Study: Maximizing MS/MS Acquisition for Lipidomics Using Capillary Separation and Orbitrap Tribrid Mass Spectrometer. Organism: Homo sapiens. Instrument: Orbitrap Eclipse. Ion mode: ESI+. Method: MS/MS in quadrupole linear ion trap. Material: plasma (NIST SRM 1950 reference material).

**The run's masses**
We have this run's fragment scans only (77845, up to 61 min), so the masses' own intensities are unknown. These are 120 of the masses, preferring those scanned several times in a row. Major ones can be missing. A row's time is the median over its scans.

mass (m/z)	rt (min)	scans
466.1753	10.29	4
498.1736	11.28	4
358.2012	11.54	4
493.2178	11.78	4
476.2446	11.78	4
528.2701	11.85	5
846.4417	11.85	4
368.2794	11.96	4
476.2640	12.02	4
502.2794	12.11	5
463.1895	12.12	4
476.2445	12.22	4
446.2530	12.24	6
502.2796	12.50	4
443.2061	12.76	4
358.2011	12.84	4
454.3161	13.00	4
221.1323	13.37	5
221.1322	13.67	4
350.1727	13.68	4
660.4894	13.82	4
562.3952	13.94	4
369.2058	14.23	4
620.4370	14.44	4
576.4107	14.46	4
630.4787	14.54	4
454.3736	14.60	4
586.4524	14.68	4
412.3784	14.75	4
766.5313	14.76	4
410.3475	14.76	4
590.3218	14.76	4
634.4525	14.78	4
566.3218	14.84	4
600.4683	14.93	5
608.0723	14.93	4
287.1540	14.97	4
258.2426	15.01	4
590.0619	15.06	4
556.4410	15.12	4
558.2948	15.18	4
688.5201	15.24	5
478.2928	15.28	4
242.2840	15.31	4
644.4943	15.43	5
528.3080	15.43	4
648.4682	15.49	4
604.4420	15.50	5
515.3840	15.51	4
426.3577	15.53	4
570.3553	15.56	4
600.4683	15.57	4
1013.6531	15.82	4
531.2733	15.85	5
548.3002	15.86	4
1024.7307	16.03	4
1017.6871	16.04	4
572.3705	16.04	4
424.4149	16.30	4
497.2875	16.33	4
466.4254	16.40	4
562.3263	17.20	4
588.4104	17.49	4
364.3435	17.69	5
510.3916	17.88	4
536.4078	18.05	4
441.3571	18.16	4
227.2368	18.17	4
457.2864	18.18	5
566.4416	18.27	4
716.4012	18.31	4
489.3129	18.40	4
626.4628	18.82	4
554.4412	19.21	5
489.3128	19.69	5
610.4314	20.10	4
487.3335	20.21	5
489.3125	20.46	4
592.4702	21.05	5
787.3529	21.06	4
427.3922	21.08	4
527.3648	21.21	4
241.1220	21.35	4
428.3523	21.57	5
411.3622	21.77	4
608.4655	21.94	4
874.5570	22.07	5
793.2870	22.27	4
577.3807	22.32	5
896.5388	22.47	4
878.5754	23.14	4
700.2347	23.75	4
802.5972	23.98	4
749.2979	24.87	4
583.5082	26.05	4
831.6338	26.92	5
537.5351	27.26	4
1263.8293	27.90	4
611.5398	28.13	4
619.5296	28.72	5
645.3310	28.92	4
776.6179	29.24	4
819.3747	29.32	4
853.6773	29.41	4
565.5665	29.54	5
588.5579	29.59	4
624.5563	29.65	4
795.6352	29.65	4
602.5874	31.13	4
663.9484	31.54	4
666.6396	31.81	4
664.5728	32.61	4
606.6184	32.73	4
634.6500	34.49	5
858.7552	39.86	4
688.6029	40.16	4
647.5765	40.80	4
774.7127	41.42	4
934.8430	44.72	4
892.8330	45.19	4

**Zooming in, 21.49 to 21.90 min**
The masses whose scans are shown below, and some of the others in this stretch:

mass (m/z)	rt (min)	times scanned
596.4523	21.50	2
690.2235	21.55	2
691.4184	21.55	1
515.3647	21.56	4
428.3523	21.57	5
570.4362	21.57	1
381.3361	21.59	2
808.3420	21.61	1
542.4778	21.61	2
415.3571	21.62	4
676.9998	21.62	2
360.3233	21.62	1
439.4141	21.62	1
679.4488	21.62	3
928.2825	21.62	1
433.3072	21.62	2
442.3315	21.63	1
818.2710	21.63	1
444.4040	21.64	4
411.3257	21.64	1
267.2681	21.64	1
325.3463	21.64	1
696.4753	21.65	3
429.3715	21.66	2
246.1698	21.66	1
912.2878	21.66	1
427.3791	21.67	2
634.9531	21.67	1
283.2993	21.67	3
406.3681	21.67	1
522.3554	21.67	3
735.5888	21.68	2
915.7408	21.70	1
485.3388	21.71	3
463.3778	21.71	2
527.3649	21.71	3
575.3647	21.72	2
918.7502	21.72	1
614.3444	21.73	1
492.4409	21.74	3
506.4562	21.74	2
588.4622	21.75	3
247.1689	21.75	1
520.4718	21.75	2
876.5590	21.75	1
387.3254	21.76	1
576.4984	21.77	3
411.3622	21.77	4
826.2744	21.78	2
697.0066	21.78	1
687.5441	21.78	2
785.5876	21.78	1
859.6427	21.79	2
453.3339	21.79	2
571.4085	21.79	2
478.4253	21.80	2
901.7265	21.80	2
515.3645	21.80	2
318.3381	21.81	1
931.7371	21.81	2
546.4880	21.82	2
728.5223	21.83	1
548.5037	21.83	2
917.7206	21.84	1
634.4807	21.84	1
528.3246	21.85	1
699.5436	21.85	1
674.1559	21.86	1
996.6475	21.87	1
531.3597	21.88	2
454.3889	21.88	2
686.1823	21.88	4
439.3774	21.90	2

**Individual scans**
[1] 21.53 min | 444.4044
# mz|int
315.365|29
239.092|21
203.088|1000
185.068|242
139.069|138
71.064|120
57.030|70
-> Composition C26H54NO4+; not identified further. This scan alone may not settle the call. Much of the strong signal is not assigned to this ion.

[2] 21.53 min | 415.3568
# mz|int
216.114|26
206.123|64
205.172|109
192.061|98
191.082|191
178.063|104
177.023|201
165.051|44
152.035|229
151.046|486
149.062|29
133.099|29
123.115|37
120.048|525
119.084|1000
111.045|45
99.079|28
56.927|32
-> Composition C28H47O2+; not identified further. This scan alone may not settle the call. Much of the strong signal is not assigned to this ion.

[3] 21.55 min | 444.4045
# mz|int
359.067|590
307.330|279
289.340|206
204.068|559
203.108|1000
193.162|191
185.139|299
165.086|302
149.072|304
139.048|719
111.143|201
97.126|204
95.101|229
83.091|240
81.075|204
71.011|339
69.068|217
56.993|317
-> Ion formula probably C26H54NO4+. Much of the strong signal is not assigned to this ion.

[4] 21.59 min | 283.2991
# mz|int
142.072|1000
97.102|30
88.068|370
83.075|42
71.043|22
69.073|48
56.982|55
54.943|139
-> Ion formula probably C19H39O+. This scan alone may not settle the call. Much of the strong signal is not assigned to this ion.

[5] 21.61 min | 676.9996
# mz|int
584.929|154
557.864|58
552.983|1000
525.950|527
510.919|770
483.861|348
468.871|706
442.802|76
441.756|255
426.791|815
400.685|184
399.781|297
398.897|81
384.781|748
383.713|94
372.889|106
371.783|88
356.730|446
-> Reads as inorganic or metal-containing ion.

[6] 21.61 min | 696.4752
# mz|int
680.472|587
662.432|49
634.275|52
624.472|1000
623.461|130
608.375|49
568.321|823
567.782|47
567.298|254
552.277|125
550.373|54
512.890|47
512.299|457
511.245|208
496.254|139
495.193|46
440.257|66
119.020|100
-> Ion formula probably C42H67NO5P+. This ion alone may not settle the call.

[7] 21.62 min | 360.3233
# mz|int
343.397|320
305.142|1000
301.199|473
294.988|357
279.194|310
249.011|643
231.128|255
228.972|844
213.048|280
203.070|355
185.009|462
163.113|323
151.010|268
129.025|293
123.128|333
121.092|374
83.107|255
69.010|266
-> No confident formula. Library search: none.

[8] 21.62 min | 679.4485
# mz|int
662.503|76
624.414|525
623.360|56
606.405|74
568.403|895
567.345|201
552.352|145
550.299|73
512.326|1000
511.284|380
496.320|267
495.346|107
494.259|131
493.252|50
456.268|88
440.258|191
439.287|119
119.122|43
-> Ion formula probably C42H64O5P+. This scan alone may not settle the call.

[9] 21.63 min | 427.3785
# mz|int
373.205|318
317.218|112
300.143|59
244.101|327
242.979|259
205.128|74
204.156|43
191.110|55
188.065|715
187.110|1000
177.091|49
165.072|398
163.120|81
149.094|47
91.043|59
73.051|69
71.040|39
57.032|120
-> Ion formula probably C26H51O4+. This scan alone may not settle the call. Much of the strong signal is not assigned to this ion.

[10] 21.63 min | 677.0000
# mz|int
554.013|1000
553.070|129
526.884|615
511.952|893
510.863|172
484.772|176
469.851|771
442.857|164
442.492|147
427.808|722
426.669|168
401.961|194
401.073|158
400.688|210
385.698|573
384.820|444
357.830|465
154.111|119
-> Reads as inorganic or metal-containing ion.

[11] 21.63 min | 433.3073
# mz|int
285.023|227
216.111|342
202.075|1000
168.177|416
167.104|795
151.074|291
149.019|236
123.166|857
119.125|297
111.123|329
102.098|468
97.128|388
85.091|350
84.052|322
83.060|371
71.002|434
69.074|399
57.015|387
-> Ion formula probably C28H42NaO2+. This ion alone may not settle the call. Much of the strong signal is not assigned to this ion.

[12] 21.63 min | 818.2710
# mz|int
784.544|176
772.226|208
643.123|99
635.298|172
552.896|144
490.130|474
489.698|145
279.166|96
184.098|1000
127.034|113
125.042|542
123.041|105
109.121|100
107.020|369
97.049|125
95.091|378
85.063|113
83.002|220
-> Mass differences fit C2H6O to 772.226. No confident formula. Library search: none.

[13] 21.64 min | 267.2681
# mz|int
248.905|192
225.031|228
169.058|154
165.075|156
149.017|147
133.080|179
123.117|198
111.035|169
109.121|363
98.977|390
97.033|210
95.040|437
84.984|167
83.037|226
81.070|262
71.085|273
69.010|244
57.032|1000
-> No confident formula. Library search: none.

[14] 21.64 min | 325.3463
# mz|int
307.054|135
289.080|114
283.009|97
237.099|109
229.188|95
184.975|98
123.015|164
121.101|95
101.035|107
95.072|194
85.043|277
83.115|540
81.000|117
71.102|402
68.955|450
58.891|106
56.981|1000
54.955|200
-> No confident formula. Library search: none.

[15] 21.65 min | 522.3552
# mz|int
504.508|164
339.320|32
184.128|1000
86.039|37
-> Composition C26H53NO7P+; not identified further. This scan alone may not settle the call. Much of the strong signal is not assigned to this ion.

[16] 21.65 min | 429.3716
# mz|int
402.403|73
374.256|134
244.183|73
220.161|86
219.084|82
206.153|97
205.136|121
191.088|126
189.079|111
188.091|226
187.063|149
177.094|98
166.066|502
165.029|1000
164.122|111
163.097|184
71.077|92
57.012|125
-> Ion formula probably C29H49O2+. This scan alone may not settle the call. Much of the strong signal is not assigned to this ion.

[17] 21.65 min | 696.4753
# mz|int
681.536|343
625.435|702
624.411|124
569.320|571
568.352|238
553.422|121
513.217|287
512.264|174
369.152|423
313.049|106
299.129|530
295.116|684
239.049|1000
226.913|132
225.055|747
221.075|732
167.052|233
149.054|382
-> Ion formula probably C42H67NO5P+. This ion alone may not settle the call.

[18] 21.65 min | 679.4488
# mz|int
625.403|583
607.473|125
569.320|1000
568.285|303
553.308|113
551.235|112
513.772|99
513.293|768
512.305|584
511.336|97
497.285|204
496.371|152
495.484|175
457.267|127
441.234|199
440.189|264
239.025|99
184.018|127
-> Ion formula probably C42H64O5P+. This scan alone may not settle the call. Much of the strong signal is not assigned to this ion.

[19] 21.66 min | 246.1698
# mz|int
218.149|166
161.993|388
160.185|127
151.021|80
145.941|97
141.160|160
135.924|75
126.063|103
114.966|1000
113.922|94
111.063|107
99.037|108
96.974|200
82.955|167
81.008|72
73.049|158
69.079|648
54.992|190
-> Ion formula probably C12H24NO4+. Much of the strong signal is not assigned to this ion.

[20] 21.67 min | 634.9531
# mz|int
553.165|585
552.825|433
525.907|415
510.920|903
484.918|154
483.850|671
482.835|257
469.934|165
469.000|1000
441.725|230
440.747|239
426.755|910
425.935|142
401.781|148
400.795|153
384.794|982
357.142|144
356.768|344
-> Reads as inorganic or metal-containing ion.

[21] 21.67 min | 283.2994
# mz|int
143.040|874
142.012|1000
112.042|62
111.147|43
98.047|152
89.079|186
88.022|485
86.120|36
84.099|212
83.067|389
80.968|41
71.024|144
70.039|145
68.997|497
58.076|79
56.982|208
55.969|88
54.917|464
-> Composition C19H39O+; not identified further. This scan alone may not settle the call. Much of the strong signal is not assigned to this ion.

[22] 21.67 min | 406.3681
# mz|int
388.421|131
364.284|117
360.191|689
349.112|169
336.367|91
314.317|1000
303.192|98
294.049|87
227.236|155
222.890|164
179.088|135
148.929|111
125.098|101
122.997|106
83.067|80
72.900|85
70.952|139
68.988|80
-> Ion formula probably C26H48NO2+.

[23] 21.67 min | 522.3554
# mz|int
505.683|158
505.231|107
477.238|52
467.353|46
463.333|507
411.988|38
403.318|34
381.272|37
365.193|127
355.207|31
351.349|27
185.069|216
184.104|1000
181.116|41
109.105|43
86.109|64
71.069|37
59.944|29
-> Composition C26H53NO7P+; not identified further. This scan alone may not settle the call. Much of the strong signal is not assigned to this ion.

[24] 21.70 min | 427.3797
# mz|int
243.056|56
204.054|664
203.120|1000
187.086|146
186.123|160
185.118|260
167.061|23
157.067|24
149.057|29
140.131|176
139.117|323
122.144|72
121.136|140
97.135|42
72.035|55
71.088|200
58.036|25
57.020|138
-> Ion formula probably C26H51O4+. This scan alone may not settle the call. Much of the strong signal is not assigned to this ion.

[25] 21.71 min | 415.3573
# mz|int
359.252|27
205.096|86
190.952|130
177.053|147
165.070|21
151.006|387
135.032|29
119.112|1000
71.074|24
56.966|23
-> Composition C28H47O2+; not identified further. This scan alone may not settle the call. Much of the strong signal is not assigned to this ion.

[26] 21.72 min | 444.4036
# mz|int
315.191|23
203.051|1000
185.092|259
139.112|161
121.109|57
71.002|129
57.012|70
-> Ion formula probably C26H54NO4+. This scan alone may not settle the call.

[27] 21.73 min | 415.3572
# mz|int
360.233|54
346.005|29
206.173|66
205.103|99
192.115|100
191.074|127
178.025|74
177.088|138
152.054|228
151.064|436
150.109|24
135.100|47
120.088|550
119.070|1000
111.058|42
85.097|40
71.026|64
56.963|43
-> Composition C28H47O2+; not identified further. This scan alone may not settle the call. Much of the strong signal is not assigned to this ion.

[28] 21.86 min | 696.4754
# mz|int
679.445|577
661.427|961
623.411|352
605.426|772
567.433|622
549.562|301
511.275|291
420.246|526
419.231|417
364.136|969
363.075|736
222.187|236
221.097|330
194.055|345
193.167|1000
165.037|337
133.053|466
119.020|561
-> Mass differences fit NH3 to 679.445, C5H7NO3 to 567.433. No confident formula. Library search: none.

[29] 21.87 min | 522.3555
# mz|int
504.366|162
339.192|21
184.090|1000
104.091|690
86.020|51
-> Ion formula probably C26H53NO7P+. This scan alone may not settle the call.

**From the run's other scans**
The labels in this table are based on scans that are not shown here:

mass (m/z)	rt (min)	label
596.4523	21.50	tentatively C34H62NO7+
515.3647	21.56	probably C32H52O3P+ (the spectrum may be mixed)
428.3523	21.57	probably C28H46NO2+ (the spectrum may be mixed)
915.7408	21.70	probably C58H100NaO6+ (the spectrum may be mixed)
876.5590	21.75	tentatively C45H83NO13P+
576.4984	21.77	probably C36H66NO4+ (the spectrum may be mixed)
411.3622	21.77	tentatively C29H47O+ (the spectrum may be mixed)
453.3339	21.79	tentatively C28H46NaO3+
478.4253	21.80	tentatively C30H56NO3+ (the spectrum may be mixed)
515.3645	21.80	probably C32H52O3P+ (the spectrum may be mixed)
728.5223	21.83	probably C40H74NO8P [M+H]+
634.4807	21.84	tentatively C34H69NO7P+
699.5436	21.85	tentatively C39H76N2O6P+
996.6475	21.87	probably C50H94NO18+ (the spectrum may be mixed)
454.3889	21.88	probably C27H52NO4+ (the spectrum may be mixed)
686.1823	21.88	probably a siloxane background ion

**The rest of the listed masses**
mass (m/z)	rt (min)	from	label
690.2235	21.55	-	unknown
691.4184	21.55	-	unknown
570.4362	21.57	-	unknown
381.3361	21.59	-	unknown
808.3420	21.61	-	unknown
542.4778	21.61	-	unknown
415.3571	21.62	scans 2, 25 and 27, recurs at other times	probably C28H47O2+ (the spectrum may be mixed) (perhaps background, or a peak's tail)
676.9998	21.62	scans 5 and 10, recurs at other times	probably an inorganic or metal-containing ion (perhaps background, or a peak's tail)
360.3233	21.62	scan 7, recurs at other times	unknown (perhaps background, or a peak's tail)
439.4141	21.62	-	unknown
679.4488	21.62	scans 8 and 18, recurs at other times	tentatively C42H64O5P+ (perhaps background, or a peak's tail)
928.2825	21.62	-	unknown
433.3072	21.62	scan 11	tentatively C28H42NaO2+ (the spectrum may be mixed)
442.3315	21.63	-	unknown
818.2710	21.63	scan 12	unknown
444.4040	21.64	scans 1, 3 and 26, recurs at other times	probably C26H54NO4+ (the spectrum may be mixed) (perhaps background, or a peak's tail)
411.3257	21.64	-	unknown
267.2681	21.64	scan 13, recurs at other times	unknown (perhaps background, or a peak's tail)
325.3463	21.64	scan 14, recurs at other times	unknown (perhaps background, or a peak's tail)
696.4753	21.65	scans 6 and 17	tentatively C42H67NO5P+
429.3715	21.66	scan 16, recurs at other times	tentatively C29H49O2+ (the spectrum may be mixed) (perhaps background, or a peak's tail)
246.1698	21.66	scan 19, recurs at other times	tentatively C12H24NO4+ (the spectrum may be mixed) (perhaps background, or a peak's tail)
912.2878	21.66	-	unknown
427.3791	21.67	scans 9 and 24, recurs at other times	tentatively C26H51O4+ (the spectrum may be mixed) (perhaps background, or a peak's tail)
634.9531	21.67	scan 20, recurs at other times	probably an inorganic or metal-containing ion (perhaps background, or a peak's tail)
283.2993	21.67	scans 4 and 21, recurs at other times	tentatively C19H39O+ (the spectrum may be mixed) (perhaps background, or a peak's tail)
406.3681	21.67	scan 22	tentatively C26H48NO2+
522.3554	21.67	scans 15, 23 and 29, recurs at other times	probably C26H53NO7P+ (the spectrum may be mixed) (perhaps background, or a peak's tail)
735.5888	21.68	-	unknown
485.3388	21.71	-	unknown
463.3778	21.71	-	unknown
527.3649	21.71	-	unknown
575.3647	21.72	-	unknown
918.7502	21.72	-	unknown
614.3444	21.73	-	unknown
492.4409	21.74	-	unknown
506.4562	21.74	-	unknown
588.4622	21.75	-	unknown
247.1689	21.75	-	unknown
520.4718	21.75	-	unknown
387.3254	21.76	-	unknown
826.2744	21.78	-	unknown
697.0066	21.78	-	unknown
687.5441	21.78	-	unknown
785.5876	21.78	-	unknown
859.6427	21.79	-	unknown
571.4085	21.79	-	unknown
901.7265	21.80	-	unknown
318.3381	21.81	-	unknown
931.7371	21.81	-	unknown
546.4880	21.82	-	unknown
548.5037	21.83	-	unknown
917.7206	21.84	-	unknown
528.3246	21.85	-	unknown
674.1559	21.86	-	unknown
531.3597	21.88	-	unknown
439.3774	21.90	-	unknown